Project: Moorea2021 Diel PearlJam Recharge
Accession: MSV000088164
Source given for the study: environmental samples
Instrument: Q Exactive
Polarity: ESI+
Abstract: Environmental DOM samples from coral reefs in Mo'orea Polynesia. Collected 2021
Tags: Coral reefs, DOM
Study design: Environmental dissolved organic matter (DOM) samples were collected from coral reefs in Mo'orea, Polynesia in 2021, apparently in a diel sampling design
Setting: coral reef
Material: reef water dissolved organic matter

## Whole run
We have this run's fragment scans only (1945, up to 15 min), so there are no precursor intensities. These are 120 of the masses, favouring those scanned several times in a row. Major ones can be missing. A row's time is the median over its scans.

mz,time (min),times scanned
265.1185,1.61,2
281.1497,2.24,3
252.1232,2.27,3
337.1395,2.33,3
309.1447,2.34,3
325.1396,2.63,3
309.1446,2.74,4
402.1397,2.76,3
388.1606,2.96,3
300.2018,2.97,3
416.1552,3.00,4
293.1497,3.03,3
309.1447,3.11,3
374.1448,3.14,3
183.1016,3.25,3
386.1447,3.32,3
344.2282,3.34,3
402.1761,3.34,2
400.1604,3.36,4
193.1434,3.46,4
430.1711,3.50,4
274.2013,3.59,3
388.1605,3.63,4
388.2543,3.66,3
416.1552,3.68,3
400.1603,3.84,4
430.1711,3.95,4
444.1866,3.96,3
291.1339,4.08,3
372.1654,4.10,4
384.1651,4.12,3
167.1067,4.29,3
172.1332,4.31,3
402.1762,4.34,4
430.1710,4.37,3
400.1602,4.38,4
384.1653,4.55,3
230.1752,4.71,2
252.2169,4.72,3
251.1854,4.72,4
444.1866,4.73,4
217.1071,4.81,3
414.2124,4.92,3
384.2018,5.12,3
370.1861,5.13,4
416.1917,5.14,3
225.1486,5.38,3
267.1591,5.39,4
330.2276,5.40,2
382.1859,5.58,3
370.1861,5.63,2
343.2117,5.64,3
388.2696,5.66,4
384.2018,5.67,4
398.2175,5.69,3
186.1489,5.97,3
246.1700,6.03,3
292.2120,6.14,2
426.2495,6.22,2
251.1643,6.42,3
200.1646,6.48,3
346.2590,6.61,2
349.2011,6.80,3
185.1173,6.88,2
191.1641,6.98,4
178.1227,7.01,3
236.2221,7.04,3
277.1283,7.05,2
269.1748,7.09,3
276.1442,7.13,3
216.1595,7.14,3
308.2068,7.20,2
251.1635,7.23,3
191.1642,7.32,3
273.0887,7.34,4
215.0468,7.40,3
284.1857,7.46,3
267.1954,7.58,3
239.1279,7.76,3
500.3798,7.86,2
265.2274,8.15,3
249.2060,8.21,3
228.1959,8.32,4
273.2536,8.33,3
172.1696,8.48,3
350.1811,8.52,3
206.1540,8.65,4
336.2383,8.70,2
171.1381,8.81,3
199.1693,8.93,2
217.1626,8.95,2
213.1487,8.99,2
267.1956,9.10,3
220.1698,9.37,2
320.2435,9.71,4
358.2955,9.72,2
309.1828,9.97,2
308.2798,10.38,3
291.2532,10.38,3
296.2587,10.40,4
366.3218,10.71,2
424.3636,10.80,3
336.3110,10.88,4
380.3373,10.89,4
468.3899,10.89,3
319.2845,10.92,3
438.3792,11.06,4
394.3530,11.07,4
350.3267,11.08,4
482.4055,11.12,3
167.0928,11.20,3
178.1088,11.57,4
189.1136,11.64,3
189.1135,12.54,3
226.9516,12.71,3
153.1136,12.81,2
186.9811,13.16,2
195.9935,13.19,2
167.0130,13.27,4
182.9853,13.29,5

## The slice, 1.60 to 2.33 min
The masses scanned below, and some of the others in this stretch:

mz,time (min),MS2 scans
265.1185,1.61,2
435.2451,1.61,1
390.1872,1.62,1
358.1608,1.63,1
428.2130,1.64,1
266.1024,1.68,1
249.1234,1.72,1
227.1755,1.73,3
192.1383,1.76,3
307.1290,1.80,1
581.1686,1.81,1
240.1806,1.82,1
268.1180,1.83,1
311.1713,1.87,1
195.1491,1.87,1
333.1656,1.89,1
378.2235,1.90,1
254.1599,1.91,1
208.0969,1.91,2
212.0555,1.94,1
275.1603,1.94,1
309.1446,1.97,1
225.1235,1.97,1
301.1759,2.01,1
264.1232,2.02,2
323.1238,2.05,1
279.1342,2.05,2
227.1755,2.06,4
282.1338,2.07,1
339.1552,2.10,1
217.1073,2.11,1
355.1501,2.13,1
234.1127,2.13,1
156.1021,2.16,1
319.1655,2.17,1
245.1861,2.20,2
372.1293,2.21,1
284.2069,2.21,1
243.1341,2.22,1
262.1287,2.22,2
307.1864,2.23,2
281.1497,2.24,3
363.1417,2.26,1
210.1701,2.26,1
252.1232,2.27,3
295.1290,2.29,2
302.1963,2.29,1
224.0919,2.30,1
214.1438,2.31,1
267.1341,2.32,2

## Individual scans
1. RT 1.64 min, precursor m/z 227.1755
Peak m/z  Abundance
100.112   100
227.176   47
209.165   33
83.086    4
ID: The ion is C12H23N2O2+.
Assigned peaks: 227.176: precursor; 209.165: C12H21N2O+; 100.112: C6H14N+

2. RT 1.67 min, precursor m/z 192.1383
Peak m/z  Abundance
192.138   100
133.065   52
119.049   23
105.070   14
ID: The ion is C12H18NO+. Class: Benzene and substituted derivatives.
Assigned peaks: 192.138: precursor; 133.065: C9H9O+; 119.049: C8H7O+; 105.070: C8H9+

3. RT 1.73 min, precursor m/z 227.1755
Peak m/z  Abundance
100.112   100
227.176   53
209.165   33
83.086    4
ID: The ion is C12H23N2O2+.
Assigned peaks: 227.176: precursor; 209.165: C12H21N2O+; 100.112: C6H14N+; 83.086: C6H11+

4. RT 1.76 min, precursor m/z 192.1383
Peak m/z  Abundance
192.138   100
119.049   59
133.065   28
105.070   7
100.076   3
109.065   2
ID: [M+H]+ of C12H17NO. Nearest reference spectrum DEET, CCN(CC)C(=O)c1cccc(C)c1; the fit is partial, so an isomer is as likely.
Assigned peaks: 192.138: precursor; 133.065: C9H9O+; 119.049: C8H7O+; 109.065: C7H9O+; 105.070: C8H9+; 100.076: C5H10NO+

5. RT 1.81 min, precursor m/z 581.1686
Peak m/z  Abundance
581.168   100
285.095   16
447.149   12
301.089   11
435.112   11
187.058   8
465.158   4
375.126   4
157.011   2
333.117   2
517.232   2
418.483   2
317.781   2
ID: Ion C21H34NaO17+, likely [M+Na]+ of C21H34O17; structure open.
Assigned peaks: 581.168: precursor; 465.158: C17H30NaO13+; 447.149: C17H28NaO12+; 435.112: C15H24NaO13+; 375.126: C14H24NaO10+; 301.089: C11H18NaO8+; 285.095: C11H18NaO7+; 187.058: C6H12NaO5+; 157.011: C4H6NaO5+

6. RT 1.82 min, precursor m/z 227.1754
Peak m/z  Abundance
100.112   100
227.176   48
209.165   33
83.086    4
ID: The ion is C12H23N2O2+.
Assigned peaks: 227.176: precursor; 209.165: C12H21N2O+; 100.112: C6H14N+

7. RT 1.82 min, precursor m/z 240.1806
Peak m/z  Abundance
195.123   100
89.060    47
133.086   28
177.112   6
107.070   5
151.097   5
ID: [M+NH4]+ of C10H22O5, probably 3,6,9,12-Tetraoxatetradecan-1-ol, CCOCCOCCOCCOCCO. Class: Organooxygen compounds.
Assigned peaks: 195.123: C8H19O5+; 177.112: C8H17O4+; 151.097: C6H15O4+ (piece *OCCOCCOCCO); 107.070: C4H11O3+ (piece *OCCOCCO); 89.060: C4H9O2+
Chance of each structure for C10H22O5 [M+NH4]+: 3,6,9,12-Tetraoxatetradecan-1-ol, CCOCCOCCOCCOCCO (0.73); something else (0.27)

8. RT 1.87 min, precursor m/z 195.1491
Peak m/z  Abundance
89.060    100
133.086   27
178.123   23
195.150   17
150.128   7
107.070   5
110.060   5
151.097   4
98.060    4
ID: Best ion formula, uncertain: C11H19N2O+. This ion alone may not settle the call. Much of the strong signal is not assigned to this ion.

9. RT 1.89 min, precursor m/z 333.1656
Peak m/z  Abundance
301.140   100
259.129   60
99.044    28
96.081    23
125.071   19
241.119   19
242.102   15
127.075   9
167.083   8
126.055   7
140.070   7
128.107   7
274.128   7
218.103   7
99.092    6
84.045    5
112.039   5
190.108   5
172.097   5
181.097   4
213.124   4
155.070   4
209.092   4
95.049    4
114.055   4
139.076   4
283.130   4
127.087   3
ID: Ion C14H25N2O7+, likely [M+H]+ of C14H24N2O7; structure open.
Assigned peaks: 301.140: C13H21N2O6+; 274.128: C12H20NO6+; 259.129: C11H19N2O5+; 242.102: C11H16NO5+; 241.119: C11H17N2O4+; 218.103: C9H16NO5+; 213.124: C10H17N2O3+; 190.108: C8H16NO4+; 181.097: C9H13N2O2+; 172.097: C8H14NO3+; 167.083: C8H11N2O2+; 155.070: C8H11O3+; 140.070: C7H10NO2+; 128.107: C7H14NO+; 127.075: C7H11O2+; 126.055: C6H8NO2+; 125.071: C6H9N2O+; 112.039: C5H6NO2+; 99.092: C5H11N2+; 99.044: C5H7O2+; 96.081: C6H10N+; 84.045: C4H6NO+
Chance of each structure for C14H24N2O7 [M+H]+: Spectinomycin, CNC1C(O)C(NC)C2OC3(O)C(=O)CC(C)OC3OC2C1O (0.43); something else (0.57)

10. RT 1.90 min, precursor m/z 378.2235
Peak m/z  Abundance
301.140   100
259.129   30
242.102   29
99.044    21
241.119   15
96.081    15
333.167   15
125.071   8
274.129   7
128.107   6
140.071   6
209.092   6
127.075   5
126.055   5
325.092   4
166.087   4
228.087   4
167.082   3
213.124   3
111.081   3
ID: Candidate ion formulas, none certain: C16H32N3O7+ 0.11. Fragments with one fitting formula: 140.071 C7H10NO2+, 128.107 C7H14NO+, 127.075 C7H11O2+, 125.071 C6H9N2O+, 99.044 C5H7O2+, 96.081 C6H10N+.

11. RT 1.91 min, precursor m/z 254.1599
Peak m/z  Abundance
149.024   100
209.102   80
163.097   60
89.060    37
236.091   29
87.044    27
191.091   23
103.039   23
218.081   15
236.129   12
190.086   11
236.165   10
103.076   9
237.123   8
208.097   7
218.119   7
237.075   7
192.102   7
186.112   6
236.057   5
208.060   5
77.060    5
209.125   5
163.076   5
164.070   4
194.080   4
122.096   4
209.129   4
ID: Best ion formula, uncertain: C10H24NO6+.
Assigned peaks: 209.102: C8H17O6+; 191.091: C8H15O5+; 186.112: C9H16NO3+; 163.097: C7H15O4+; 103.076: C5H11O2+; 103.039: C4H7O3+; 89.060: C4H9O2+; 87.044: C4H7O2+; 77.060: C3H9O2+

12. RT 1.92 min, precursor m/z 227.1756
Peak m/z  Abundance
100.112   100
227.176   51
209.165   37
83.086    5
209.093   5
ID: The ion is C12H23N2O2+.
Assigned peaks: 227.176: precursor; 209.165: C12H21N2O+; 100.112: C6H14N+; 83.086: C6H11+

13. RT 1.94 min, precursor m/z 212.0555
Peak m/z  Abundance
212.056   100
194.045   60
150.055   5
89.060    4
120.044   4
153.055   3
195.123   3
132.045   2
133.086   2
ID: Ion C9H10NO5+, likely [M+H]+ of C9H9NO5; structure open.
Assigned peaks: 212.056: precursor; 194.045: C9H8NO4+; 153.055: C8H9O3+; 150.055: C8H8NO2+; 120.044: C7H6NO+

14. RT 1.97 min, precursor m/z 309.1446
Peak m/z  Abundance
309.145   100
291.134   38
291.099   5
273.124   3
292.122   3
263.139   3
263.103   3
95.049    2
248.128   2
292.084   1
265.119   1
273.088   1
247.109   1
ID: The ion is C15H21N2O5+.
Assigned peaks: 309.145: precursor; 291.134: C15H19N2O4+; 273.124: C15H17N2O3+; 263.139: C14H19N2O3+; 263.103: C13H15N2O4+; 248.128: C14H18NO3+; 95.049: C6H7O+

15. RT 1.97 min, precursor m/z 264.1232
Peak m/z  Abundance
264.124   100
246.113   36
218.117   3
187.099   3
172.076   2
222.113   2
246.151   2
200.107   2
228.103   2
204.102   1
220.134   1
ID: Ion C14H18NO4+, likely [M+H]+ of C14H17NO4; structure open.
Assigned peaks: 264.124: precursor; 246.113: C14H16NO3+; 222.113: C12H16NO3+; 200.107: C13H14NO+; 172.076: C11H10NO+

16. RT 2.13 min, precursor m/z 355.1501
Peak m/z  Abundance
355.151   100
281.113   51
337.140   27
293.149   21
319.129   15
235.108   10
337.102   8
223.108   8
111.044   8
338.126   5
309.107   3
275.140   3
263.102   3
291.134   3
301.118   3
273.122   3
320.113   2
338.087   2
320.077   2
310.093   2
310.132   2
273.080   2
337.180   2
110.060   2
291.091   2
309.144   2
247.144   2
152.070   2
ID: Ion C16H23N2O7+, likely [M+H]+ of C16H22N2O7; structure open.
Assigned peaks: 355.151: precursor; 337.140: C16H21N2O6+; 320.113: C16H18NO6+; 319.129: C16H19N2O5+; 301.118: C16H17N2O4+; 293.149: C15H21N2O4+; 291.134: C15H19N2O4+; 281.113: C13H17N2O5+; 275.140: C15H19N2O3+; 263.102: C13H15N2O4+; 235.108: C12H15N2O3+; 223.108: C11H15N2O3+; 111.044: C6H7O2+

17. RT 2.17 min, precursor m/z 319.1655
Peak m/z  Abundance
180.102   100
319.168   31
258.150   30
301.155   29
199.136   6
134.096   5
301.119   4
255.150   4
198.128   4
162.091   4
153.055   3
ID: Ion C17H23N2O4+, likely [M+H]+ of C17H22N2O4; structure open. Class: Pyrroles.
Assigned peaks: 319.168: precursor; 301.155: C17H21N2O3+; 258.150: C16H20NO2+; 180.102: C10H14NO2+; 134.096: C9H12N+
Chance of each structure for C17H22N2O4 [M+H]+: Cc1c(C(=O)O)[nH]c(C(C)(C)c2[nH]c(C(=O)O)c(C)c2C)c1C (0.15); something else (0.85)

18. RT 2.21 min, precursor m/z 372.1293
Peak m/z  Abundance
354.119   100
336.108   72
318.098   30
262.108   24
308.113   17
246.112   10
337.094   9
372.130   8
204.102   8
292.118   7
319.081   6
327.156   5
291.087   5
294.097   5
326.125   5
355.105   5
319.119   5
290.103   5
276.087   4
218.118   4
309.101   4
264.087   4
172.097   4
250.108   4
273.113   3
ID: Ion C16H22NO9+, likely [M+H]+ of C16H21NO9; structure open.
Assigned peaks: 372.130: precursor; 354.119: C16H20NO8+; 336.108: C16H18NO7+; 319.081: C16H15O7+; 318.098: C16H16NO6+; 308.113: C15H18NO6+; 294.097: C14H16NO6+; 292.118: C15H18NO5+; 291.087: C15H15O6+; 290.103: C15H16NO5+; 276.087: C14H14NO5+; 262.108: C14H16NO4+; 246.112: C14H16NO3+; 204.102: C12H14NO2+

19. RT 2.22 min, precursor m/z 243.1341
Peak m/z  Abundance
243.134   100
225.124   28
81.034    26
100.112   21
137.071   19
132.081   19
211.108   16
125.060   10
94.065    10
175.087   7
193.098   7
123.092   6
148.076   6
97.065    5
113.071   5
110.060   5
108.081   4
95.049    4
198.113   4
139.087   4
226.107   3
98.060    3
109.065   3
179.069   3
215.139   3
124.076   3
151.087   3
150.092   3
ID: Ion C11H19N2O4+, likely [M+H]+ of C11H18N2O4; structure open.
Assigned peaks: 243.134: precursor; 226.107: C11H16NO4+; 225.124: C11H17N2O3+; 215.139: C10H19N2O3+; 211.108: C10H15N2O3+; 198.113: C10H16NO3+; 193.098: C10H13N2O2+; 175.087: C10H11N2O+; 151.087: C8H11N2O+; 150.092: C9H12NO+; 148.076: C9H10NO+; 139.087: C7H11N2O+; 137.071: C7H9N2O+; 132.081: C9H10N+; 125.060: C7H9O2+; 124.076: C7H10NO+; 123.092: C7H11N2+; 113.071: C5H9N2O+; 110.060: C6H8NO+; 109.065: C7H9O+; 108.081: C7H10N+; 100.112: C6H14N+; 98.060: C5H8NO+; 97.065: C6H9O+; 95.049: C6H7O+; 94.065: C6H8N+; 81.034: C5H5O+

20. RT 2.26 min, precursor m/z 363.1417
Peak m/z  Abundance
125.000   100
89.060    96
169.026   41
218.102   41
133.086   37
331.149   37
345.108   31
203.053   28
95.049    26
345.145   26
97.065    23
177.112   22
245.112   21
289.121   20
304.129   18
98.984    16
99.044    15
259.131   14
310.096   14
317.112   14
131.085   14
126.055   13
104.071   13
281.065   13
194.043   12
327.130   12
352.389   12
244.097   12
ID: Ion C12H28O10P+, likely [M+H]+ of C12H27O10P; structure open.
Assigned peaks: 259.131: C9H24O6P+; 177.112: C8H17O4+; 169.026: C4H10O5P+; 133.086: C6H13O3+; 131.085: C10H11+; 125.000: C2H6O4P+; 99.044: C5H7O2+; 98.984: H4O4P+; 97.065: C6H9O+; 95.049: C6H7O+; 89.060: C4H9O2+
Chance of each structure for C12H27O10P [M+H]+: hexaethylene glycol monophosphate, O=P(O)(O)OCCOCCOCCOCCOCCOCCO (0.38); tris[2-(2-hydroxyethoxy)ethyl] phosphate, O=P(OCCOCCO)(OCCOCCO)OCCOCCO (0.18); bis[2-[2-(2-hydroxyethoxy)ethoxy]ethyl] hydrogen phosphate, O=P(O)(OCCOCCOCCO)OCCOCCOCCO (0.07); something else (0.37)

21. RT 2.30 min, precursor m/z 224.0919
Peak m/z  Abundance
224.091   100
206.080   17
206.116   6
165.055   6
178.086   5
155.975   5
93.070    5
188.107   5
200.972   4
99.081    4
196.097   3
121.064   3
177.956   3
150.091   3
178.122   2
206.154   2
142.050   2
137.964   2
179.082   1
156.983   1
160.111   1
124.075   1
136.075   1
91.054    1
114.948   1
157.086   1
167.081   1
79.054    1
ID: Ion C11H14NO4+, likely [M+H]+ of C11H13NO4; structure open.
Assigned peaks: 224.091: precursor; 206.080: C11H12NO3+; 196.097: C10H14NO3+; 178.086: C10H12NO2+; 165.055: C9H9O3+; 157.086: C8H13O3+; 150.091: C9H12NO+; 142.050: C6H8NO3+; 136.075: C8H10NO+; 124.075: C7H10NO+; 121.064: C8H9O+; 99.081: C6H11O+; 93.070: C7H9+; 91.054: C7H7+; 79.054: C6H7+

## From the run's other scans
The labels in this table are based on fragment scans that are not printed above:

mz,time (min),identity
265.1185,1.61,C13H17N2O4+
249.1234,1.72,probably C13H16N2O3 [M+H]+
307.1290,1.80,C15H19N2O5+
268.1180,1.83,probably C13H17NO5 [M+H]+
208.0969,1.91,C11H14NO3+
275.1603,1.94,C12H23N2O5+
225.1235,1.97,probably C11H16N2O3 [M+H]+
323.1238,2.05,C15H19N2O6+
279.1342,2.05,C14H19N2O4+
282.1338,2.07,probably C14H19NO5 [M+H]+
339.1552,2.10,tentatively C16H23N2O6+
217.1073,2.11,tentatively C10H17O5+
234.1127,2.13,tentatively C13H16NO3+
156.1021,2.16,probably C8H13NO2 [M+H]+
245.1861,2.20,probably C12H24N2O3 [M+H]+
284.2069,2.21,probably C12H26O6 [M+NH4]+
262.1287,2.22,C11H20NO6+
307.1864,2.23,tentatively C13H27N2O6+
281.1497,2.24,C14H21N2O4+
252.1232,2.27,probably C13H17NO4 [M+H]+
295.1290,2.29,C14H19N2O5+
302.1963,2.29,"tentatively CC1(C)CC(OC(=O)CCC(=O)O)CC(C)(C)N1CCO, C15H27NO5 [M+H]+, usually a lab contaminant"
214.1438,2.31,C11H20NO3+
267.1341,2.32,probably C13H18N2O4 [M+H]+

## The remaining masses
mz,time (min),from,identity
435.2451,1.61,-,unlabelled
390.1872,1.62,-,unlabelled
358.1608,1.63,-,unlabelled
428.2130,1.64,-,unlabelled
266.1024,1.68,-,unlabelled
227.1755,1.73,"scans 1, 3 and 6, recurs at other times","C12H23N2O2+ (perhaps background, or a peak's tail)"
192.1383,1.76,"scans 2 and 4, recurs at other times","tentatively DEET or an isomer, C12H17NO [M+H]+ (perhaps background, or a peak's tail)"
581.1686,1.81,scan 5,probably C21H34O17 [M+Na]+
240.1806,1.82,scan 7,"likely 3,6,9,12-Tetraoxatetradecan-1-ol, C10H22O5 [M+NH4]+, usually a lab contaminant"
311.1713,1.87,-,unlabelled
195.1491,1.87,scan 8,tentatively C11H19N2O+ (the spectrum may be mixed)
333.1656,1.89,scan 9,probably C14H24N2O7 [M+H]+
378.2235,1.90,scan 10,unlabelled
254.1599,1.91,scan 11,tentatively C10H24NO6+
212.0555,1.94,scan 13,probably C9H9NO5 [M+H]+
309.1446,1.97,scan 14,C15H21N2O5+
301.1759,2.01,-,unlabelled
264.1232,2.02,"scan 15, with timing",probably [M+H-H2O]+ of the molecule that gives 282.1338 (C14H19NO5)
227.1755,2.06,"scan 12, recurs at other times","C12H23N2O2+ (perhaps background, or a peak's tail)"
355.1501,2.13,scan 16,probably C16H22N2O7 [M+H]+
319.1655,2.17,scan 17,probably C17H22N2O4 [M+H]+
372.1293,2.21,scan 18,probably C16H21NO9 [M+H]+
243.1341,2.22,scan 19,probably C11H18N2O4 [M+H]+
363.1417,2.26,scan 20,probably C12H27O10P [M+H]+
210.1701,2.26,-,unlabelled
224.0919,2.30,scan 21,probably C11H13NO4 [M+H]+

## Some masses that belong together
- At 2.07 min, 2 masses probably come from one molecule, C14H19NO5: 282.1338 [M+H]+ and 264.1232 [M+H-H2O]+.